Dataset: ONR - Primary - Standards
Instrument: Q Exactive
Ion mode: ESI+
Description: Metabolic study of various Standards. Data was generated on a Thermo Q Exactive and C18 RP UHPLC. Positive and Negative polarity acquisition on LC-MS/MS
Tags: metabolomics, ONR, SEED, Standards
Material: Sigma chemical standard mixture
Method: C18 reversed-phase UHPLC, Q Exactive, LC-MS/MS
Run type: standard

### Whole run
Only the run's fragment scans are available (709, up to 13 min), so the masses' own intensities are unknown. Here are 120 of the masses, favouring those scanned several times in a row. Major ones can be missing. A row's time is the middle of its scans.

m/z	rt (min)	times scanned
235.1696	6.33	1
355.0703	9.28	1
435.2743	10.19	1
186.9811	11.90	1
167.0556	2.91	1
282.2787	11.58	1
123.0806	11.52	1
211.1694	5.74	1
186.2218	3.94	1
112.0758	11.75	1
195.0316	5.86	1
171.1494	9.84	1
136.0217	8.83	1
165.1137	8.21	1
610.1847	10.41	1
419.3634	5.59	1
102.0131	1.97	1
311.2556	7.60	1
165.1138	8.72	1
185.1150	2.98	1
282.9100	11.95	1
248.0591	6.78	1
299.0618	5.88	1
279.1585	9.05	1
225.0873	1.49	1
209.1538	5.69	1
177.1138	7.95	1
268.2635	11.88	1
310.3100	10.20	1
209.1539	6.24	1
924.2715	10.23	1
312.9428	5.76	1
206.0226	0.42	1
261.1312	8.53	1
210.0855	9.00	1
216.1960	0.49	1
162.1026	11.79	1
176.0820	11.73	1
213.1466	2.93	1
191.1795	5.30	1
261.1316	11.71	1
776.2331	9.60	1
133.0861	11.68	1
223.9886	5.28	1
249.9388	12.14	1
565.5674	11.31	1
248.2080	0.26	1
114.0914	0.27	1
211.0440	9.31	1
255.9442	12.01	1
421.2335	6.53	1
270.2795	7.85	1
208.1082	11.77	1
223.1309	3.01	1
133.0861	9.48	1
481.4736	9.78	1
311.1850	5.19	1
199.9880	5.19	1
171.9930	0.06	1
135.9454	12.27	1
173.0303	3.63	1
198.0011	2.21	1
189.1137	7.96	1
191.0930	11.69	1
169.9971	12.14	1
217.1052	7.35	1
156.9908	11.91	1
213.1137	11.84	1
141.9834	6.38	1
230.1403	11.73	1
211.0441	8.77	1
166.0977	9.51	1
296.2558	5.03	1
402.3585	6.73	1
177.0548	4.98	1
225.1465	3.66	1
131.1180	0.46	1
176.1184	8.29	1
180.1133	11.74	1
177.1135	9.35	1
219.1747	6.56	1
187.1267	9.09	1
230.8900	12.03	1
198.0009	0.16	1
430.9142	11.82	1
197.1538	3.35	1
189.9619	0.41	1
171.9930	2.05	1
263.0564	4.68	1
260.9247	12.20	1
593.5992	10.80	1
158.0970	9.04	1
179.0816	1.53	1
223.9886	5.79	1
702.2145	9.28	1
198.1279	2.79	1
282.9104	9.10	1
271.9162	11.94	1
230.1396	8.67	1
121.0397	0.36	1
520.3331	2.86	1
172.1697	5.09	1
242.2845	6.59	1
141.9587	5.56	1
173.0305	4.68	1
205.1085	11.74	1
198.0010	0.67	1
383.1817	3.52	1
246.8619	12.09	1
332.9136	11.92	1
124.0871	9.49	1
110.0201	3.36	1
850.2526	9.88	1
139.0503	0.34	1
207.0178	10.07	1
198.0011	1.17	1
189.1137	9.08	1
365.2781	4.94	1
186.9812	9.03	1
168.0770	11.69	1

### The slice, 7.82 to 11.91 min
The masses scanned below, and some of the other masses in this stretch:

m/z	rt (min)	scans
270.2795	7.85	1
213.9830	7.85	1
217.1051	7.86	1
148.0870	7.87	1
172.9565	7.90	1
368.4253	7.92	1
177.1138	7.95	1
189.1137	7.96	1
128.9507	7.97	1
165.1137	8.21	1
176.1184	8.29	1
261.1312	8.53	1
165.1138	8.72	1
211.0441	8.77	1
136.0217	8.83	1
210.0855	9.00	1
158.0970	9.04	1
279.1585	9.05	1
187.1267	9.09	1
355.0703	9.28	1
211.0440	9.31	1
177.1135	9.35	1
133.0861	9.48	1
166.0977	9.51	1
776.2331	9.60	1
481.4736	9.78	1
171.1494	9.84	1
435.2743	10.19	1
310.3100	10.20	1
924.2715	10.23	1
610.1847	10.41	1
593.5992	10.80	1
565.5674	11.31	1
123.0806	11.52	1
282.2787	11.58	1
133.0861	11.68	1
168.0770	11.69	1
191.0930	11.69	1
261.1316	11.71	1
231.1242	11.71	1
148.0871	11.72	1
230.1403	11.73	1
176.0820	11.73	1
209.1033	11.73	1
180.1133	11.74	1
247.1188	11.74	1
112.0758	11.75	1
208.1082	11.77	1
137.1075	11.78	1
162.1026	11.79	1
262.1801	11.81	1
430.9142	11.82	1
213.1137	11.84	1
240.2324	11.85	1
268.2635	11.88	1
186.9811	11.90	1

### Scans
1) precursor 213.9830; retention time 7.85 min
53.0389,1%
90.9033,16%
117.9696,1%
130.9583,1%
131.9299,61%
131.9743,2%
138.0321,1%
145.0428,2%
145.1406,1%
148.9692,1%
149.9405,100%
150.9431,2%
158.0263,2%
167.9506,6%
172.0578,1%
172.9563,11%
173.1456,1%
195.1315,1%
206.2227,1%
Reads as inorganic or metal-containing ion.

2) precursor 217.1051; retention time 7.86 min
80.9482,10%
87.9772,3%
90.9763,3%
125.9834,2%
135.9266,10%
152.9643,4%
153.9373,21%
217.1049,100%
Reads as inorganic or metal-containing ion.

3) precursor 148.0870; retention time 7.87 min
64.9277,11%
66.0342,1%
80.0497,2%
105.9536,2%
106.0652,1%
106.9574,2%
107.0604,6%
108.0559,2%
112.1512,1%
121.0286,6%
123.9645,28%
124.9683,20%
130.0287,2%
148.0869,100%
Ion formula probably C8H10N3+.

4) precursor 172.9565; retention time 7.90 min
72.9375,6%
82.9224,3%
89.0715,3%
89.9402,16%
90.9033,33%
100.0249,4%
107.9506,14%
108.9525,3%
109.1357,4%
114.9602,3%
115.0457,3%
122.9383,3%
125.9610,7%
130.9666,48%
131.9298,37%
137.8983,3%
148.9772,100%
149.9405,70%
Reads as inorganic or metal-containing ion.

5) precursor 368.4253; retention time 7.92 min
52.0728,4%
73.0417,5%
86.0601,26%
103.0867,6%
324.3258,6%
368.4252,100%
Ion formula probably C25H54N+.

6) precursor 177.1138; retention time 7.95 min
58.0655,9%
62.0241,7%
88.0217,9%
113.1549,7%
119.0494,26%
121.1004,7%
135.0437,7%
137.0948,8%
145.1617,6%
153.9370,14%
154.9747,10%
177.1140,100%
Ion formula C9H13N4+; adduct and structure open. A better scan would help confirm this.

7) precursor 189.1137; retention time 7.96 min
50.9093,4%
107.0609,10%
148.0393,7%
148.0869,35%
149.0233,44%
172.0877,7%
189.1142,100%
Ion formula C10H13N4+; adduct and structure open.
Annotated peaks:
- m/z 189.1142 C10H13N4+ precursor
- m/z 172.0877 C10H10N3+ loss of NH3
- m/z 148.0869 C8H10N3+ loss of C2H3N
- m/z 107.0609 C6H7N2+ loss of C4H6N2

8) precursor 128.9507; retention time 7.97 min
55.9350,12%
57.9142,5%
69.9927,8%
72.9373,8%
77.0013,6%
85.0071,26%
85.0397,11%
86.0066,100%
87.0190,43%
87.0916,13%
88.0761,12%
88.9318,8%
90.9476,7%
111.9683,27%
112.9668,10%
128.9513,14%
Reads as inorganic or metal-containing ion. A better scan would help confirm this.

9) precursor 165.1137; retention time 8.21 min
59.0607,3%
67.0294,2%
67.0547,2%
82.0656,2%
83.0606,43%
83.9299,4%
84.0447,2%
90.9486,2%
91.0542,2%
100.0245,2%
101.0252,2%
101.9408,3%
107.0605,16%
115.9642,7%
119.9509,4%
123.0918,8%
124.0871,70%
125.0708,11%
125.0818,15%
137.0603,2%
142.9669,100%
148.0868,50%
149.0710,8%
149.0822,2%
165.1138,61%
Ion formula C8H13N4+; adduct and structure open.
Annotated peaks:
- m/z 165.1138 C8H13N4+ precursor
- m/z 148.0868 C8H10N3+ loss of NH3
- m/z 125.0818 C5H9N4+ loss of C3H4
- m/z 124.0871 C6H10N3+ loss of C2H3N
- m/z 123.0918 C7H11N2+ loss of CH2N2
- m/z 107.0605 C6H7N2+ loss of C2H6N2
- m/z 83.0606 C4H7N2+ loss of C4H6N2

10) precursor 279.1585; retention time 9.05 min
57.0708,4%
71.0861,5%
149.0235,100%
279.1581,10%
Tentatively Diisobutyl phthalate, CC(C)COC(=O)c1ccccc1C(=O)OCC(C)C or a related isomer (C16H22O4, [M+H]+). Likely class: Benzene and substituted derivatives.
Annotated peaks:
- m/z 279.1581 C16H23O4+ precursor
- m/z 149.0235 C8H5O3+
- m/z 71.0861 C5H11+

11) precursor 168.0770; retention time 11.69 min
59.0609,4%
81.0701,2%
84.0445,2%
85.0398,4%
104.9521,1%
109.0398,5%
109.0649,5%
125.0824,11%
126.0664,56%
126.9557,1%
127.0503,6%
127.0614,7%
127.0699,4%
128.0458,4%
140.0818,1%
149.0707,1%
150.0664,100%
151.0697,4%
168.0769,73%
Ion formula C7H10N3O2+; adduct and structure open.
Annotated peaks:
- m/z 168.0769 C7H10N3O2+ precursor
- m/z 150.0664 C7H8N3O+ loss of H2O
- m/z 127.0503 C5H7N2O2+ loss of C2H3N
- m/z 126.0664 C5H8N3O+ loss of C2H2O
- m/z 109.0398 C5H5N2O+ loss of C2H5NO
- m/z 85.0398 C3H5N2O+ loss of C4H5NO
- m/z 59.0609 C2H7N2+

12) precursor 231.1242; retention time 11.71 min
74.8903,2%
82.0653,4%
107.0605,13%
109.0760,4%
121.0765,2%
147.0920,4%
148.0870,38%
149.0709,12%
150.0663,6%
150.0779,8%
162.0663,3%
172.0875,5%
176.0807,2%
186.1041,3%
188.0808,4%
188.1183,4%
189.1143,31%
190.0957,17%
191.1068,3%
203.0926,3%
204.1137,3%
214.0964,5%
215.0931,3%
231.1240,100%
Ion formula C12H15N4O+; adduct and structure open.
Annotated peaks:
- m/z 231.1240 C12H15N4O+ precursor
- m/z 215.0931 C11H11N4O+ loss of CH4
- m/z 204.1137 C11H14N3O+ loss of HCN
- m/z 203.0926 C10H11N4O+ loss of C2H4
- m/z 189.1143 C10H13N4+ loss of C2H2O
- m/z 188.1183 C11H14N3+ loss of HNCO
- m/z 172.0875 C10H10N3+ loss of C2H5NO
- m/z 162.0663 C8H8N3O+ loss of C4H7N
- m/z 150.0779 C8H10N2O+•
- m/z 150.0663 C7H8N3O+ loss of C5H7N
- m/z 149.0709 C8H9N2O+ loss of C4H6N2
- m/z 148.0870 C8H10N3+ loss of C4H5NO
- m/z 147.0920 C9H11N2+ loss of C3H4N2O
- m/z 121.0765 C7H9N2+
- m/z 109.0760 C6H9N2+
- m/z 107.0605 C6H7N2+
- m/z 82.0653 C5H8N+

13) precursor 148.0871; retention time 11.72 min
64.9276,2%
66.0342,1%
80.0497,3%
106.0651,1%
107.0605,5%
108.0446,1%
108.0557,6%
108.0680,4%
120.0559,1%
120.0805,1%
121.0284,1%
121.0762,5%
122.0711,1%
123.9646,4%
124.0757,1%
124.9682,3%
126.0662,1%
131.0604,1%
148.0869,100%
Ion formula probably C8H10N3+. May be an in-source fragment.
Annotated peaks:
- m/z 148.0869 C8H10N3+ precursor
- m/z 131.0604 C8H7N2+ loss of NH3
- m/z 122.0711 C6H8N3+ loss of C2H2
- m/z 121.0762 C7H9N2+ loss of HCN
- m/z 120.0559 C6H6N3+ loss of C2H4
- m/z 108.0680 C6H8N2+•
- m/z 108.0557 C5H6N3+ loss of C3H4
- m/z 107.0605 C6H7N2+ loss of C2H3N
- m/z 106.0651 C7H8N+ loss of CH2N2
- m/z 80.0497 C5H6N+ loss of C3H4N2
- m/z 66.0342 C4H4N+ loss of C4H6N2

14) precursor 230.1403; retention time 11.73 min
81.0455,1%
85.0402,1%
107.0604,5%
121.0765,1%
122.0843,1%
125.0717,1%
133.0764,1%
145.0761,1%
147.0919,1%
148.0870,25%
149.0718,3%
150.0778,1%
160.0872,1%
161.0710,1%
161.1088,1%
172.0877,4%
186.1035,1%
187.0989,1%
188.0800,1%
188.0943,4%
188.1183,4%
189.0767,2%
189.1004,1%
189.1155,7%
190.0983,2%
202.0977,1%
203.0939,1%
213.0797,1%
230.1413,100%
C12H16N5+; most likely C12H15N5 as [M+H]+. No structure assigned.
Annotated peaks:
- m/z 230.1413 C12H16N5+ precursor
- m/z 188.1183 C11H14N3+ loss of CH2N2
- m/z 187.0989 C10H11N4+ loss of C2H5N
- m/z 186.1035 C11H12N3+ loss of CH4N2
- m/z 172.0877 C10H10N3+ loss of C2H6N2
- m/z 148.0870 C8H10N3+ loss of C4H6N2
- m/z 147.0919 C9H11N2+ loss of C3H5N3
- m/z 107.0604 C6H7N2+
Ranked candidates for C12H15N5 [M+H]+:
- Cc1cc(Nc2cc(C)nc(C)n2)nc(C)n1 0.32
- not listed 0.68

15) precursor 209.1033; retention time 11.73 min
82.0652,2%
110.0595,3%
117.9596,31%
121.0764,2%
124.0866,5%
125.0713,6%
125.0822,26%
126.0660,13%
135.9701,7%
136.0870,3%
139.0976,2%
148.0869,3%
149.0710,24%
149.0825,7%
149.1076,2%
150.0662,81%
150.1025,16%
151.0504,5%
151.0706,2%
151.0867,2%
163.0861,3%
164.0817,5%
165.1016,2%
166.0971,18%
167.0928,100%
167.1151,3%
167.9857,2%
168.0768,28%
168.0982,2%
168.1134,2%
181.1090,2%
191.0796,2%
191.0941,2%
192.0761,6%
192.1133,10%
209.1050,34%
Ion formula C9H13N4O2+; adduct and structure open.
Annotated peaks:
- m/z 209.1050 C9H13N4O2+ precursor
- m/z 192.0761 C9H10N3O2+ loss of NH3
- m/z 168.0768 C7H10N3O2+ loss of C2H3N
- m/z 167.0928 C7H11N4O+ loss of C2H2O
- m/z 166.0971 C8H12N3O+ loss of HNCO
- m/z 164.0817 C8H10N3O+ loss of CH3NO
- m/z 151.0504 C7H7N2O2+ loss of C2H6N2
- m/z 150.1025 C8H12N3+ loss of CHNO2
- m/z 150.0662 C7H8N3O+ loss of C2H5NO
- m/z 149.0825 C7H9N4+ loss of C2H4O2
- m/z 149.0710 C8H9N2O+ loss of CH4N2O
- m/z 126.0660 C5H8N3O+ loss of C4H5NO
- m/z 125.0822 C5H9N4+ loss of C4H4O2
- m/z 125.0713 C6H9N2O+ loss of C3H4N2O
- m/z 124.0866 C6H10N3+ loss of C3H3NO2
Ranked candidates for C9H12N4O2 [M+H]+:
- N-(2-acetamido-6-methylpyrimidin-4-yl)acetamide, CC(=O)Nc1cc(C)nc(NC(C)=O)n1 0.10
- not listed 0.90

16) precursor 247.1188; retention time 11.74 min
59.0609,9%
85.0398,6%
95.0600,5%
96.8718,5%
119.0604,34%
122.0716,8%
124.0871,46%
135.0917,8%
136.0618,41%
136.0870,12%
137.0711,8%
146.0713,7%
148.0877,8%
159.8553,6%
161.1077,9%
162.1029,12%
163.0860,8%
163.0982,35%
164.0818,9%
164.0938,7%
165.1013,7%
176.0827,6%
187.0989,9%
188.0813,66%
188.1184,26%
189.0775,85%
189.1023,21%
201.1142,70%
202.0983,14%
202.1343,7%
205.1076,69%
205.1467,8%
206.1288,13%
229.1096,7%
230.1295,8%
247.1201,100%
Ion formula C12H15N4O2+; adduct and structure open.
Annotated peaks:
- m/z 247.1201 C12H15N4O2+ precursor
- m/z 229.1096 C12H13N4O+ loss of H2O
- m/z 205.1076 C10H13N4O+ loss of C2H2O
- m/z 202.0983 C11H12N3O+ loss of CH3NO
- m/z 201.1142 C11H13N4+ loss of CH2O2
- m/z 189.1023 C11H13N2O+ loss of CH2N2O
- m/z 189.0775 C9H9N4O+ loss of C3H6O
- m/z 188.1184 C11H14N3+ loss of CHNO2
- m/z 188.0813 C10H10N3O+ loss of C2H5NO
- m/z 187.0989 C10H11N4+ loss of C2H4O2
- m/z 176.0827 C9H10N3O+ loss of C3H5NO
- m/z 164.0818 C8H10N3O+ loss of C4H5NO
- m/z 163.0982 C8H11N4+ loss of C4H4O2
- m/z 163.0860 C9H11N2O+ loss of C3H4N2O
- m/z 162.1029 C9H12N3+ loss of C3H3NO2
- m/z 161.1077 C10H13N2+ loss of C2H2N2O2
- m/z 148.0877 C8H10N3+ loss of C4H5NO2
- m/z 146.0713 C8H8N3+
- m/z 137.0711 C7H9N2O+
- m/z 136.0870 C7H10N3+
- m/z 135.0917 C8H11N2+
- m/z 124.0871 C6H10N3+
- m/z 122.0716 C6H8N3+
- m/z 119.0604 C7H7N2+
- m/z 95.0600 C5H7N2+
- m/z 85.0398 C3H5N2O+
- m/z 59.0609 C2H7N2+

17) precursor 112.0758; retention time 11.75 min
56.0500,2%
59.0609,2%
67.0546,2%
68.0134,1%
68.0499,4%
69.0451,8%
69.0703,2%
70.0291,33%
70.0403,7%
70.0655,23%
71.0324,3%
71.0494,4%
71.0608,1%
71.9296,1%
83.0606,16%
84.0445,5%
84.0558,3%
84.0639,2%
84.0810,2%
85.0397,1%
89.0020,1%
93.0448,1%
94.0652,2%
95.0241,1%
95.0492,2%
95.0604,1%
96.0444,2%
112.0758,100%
C6H10NO+; most likely C6H9NO as [M+H]+. No structure assigned.
Annotated peaks:
- m/z 112.0758 C6H10NO+ precursor
- m/z 96.0444 C5H6NO+ loss of CH4
- m/z 95.0492 C6H7O+ loss of NH3
- m/z 94.0652 C6H8N+ loss of H2O
- m/z 84.0810 C5H10N+ loss of CO
- m/z 84.0445 C4H6NO+ loss of C2H4
- m/z 71.0494 C4H7O+ loss of C2H3N
- m/z 70.0655 C4H8N+ loss of C2H2O
- m/z 70.0291 C3H4NO+ loss of C3H6
- m/z 69.0703 C5H9+ loss of HNCO
- m/z 68.0499 C4H6N+ loss of C2H4O
- m/z 67.0546 C5H7+ loss of CH3NO
- m/z 56.0500 C3H6N+ loss of C3H4O
Ranked candidates for C6H9NO [M+H]+:
- N-Vinyl-2-pyrrolidone, C=CN1CCCC1=O 0.08
- 2-methyl-3,5-dihydro-2H-pyridin-4-one, CC1CC(=O)CC=N1 0.05
- Cc1nc(C)c(C)o1 0.04
- 4-[(E)-prop-1-enyl]azetidin-2-one, CC=CC1CC(=O)N1 0.03
- not listed 0.80

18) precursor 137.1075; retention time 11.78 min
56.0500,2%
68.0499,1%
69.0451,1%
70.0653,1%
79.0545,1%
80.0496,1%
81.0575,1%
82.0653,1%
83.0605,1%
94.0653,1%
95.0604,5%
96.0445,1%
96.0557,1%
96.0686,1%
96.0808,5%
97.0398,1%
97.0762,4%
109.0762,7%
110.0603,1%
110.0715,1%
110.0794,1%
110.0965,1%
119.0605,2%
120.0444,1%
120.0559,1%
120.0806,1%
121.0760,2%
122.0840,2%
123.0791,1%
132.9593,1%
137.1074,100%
Ion formula C8H13N2+; adduct and structure open.
Annotated peaks:
- m/z 137.1074 C8H13N2+ precursor
- m/z 122.0840 C7H10N2+•
- m/z 121.0760 C7H9N2+ loss of CH4
- m/z 120.0806 C8H10N+ loss of NH3
- m/z 110.0965 C7H12N+ loss of HCN
- m/z 109.0762 C6H9N2+ loss of C2H4
- m/z 97.0762 C5H9N2+ loss of C3H4
- m/z 96.0808 C6H10N+ loss of C2H3N
- m/z 95.0604 C5H7N2+ loss of C3H6
- m/z 94.0653 C6H8N+ loss of C2H5N
- m/z 83.0605 C4H7N2+ loss of C4H6
- m/z 82.0653 C5H8N+ loss of C3H5N
- m/z 80.0496 C5H6N+ loss of C3H7N
- m/z 79.0545 C6H7+ loss of C2H6N2
- m/z 70.0653 C4H8N+ loss of C4H5N
- m/z 69.0451 C3H5N2+ loss of C5H8
- m/z 68.0499 C4H6N+ loss of C4H7N
- m/z 56.0500 C3H6N+ loss of C5H7N

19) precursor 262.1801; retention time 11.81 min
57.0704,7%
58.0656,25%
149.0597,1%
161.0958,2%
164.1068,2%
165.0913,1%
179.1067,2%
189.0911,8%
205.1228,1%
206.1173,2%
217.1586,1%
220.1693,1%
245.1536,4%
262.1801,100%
Ion formula C16H24NO2+; adduct and structure open.
Annotated peaks:
- m/z 262.1801 C16H24NO2+ precursor
- m/z 245.1536 C16H21O2+ loss of NH3
- m/z 220.1693 C14H22NO+ loss of C2H2O
- m/z 217.1586 C15H21O+ loss of CH3NO
- m/z 206.1173 C12H16NO2+ loss of C4H8
- m/z 205.1228 C13H17O2+ loss of C3H7N
- m/z 189.0911 C12H13O2+ loss of C4H11N
- m/z 179.1067 C11H15O2+ loss of C5H9N
- m/z 165.0913 C10H13O2+ loss of C6H11N
- m/z 164.1068 C10H14NO+ loss of C6H10O
- m/z 161.0958 C11H13O+
- m/z 149.0597 C9H9O2+
- m/z 58.0656 C3H8N+
- m/z 57.0704 C4H9+

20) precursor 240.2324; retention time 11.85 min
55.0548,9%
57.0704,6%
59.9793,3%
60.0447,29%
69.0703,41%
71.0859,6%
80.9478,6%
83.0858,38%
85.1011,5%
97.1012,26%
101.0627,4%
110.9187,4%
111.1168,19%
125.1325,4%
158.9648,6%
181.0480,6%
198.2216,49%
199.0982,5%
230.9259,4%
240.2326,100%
Ion formula C15H30NO+; adduct and structure open.
Annotated peaks:
- m/z 240.2326 C15H30NO+ precursor
- m/z 198.2216 C13H28N+ loss of C2H2O
- m/z 125.1325 C9H17+
- m/z 111.1168 C8H15+
- m/z 97.1012 C7H13+
- m/z 85.1011 C6H13+
- m/z 83.0858 C6H11+
- m/z 71.0859 C5H11+
- m/z 69.0703 C5H9+
- m/z 60.0447 C2H6NO+
- m/z 57.0704 C4H9+
- m/z 55.0548 C4H7+

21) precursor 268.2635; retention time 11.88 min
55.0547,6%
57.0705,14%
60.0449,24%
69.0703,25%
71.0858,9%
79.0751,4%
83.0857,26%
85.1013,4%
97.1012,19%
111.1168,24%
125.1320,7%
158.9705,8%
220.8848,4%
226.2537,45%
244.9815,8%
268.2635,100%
Ion formula C17H34NO+; adduct and structure open.
Annotated peaks:
- m/z 268.2635 C17H34NO+ precursor
- m/z 226.2537 C15H32N+ loss of C2H2O
- m/z 125.1320 C9H17+
- m/z 111.1168 C8H15+
- m/z 97.1012 C7H13+
- m/z 85.1013 C6H13+
- m/z 83.0857 C6H11+
- m/z 71.0858 C5H11+
- m/z 69.0703 C5H9+
- m/z 60.0449 C2H6NO+
- m/z 57.0705 C4H9+
- m/z 55.0547 C4H7+

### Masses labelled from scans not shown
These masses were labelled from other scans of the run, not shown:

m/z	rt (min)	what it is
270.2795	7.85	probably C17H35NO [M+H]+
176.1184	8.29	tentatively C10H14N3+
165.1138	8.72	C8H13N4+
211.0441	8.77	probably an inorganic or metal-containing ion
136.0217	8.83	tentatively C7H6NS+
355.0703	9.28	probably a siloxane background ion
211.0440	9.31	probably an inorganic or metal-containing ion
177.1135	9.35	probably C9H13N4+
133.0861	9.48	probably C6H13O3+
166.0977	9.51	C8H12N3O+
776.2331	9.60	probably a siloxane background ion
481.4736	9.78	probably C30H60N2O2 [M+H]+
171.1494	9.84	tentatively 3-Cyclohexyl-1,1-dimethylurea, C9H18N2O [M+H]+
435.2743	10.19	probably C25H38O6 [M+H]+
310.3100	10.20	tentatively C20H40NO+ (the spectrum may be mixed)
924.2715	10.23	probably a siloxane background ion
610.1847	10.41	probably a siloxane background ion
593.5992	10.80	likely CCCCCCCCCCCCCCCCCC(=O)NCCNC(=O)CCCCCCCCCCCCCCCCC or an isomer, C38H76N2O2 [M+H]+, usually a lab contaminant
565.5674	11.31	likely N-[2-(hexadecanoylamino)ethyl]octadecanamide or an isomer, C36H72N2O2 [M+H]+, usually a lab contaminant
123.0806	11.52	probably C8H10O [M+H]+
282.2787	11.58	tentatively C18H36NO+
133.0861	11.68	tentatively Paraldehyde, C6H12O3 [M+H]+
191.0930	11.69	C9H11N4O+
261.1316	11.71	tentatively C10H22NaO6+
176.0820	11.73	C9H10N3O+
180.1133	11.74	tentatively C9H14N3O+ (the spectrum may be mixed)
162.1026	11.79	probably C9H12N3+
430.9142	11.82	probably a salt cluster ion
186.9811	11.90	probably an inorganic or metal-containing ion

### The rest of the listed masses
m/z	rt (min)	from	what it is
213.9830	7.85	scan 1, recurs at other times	probably an inorganic or metal-containing ion (perhaps background, or a peak's tail)
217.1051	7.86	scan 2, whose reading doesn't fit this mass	not assigned
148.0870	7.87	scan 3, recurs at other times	tentatively C8H10N3+ (perhaps background, or a peak's tail)
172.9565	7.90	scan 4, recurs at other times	probably an inorganic or metal-containing ion (perhaps background, or a peak's tail)
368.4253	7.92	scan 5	tentatively C25H54N+
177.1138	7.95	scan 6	probably C9H13N4+
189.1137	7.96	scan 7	C10H13N4+
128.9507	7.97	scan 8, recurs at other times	probably an inorganic or metal-containing ion (perhaps background, or a peak's tail)
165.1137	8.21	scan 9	C8H13N4+
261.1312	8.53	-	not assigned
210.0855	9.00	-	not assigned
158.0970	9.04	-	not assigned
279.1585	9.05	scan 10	tentatively Diisobutyl phthalate or an isomer, C16H22O4 [M+H]+, usually a lab contaminant
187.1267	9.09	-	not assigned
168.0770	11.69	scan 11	C7H10N3O2+
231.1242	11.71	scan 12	C12H15N4O+
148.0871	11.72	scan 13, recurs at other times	tentatively C8H10N3+ (perhaps background, or a peak's tail)
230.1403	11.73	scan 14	probably C12H15N5 [M+H]+
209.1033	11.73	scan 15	C9H13N4O2+
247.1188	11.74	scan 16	C12H15N4O2+
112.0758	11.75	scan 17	probably C6H9NO [M+H]+
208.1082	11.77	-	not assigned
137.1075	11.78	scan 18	C8H13N2+
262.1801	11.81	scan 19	C16H24NO2+
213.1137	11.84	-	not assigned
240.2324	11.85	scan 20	C15H30NO+
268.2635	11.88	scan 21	C17H34NO+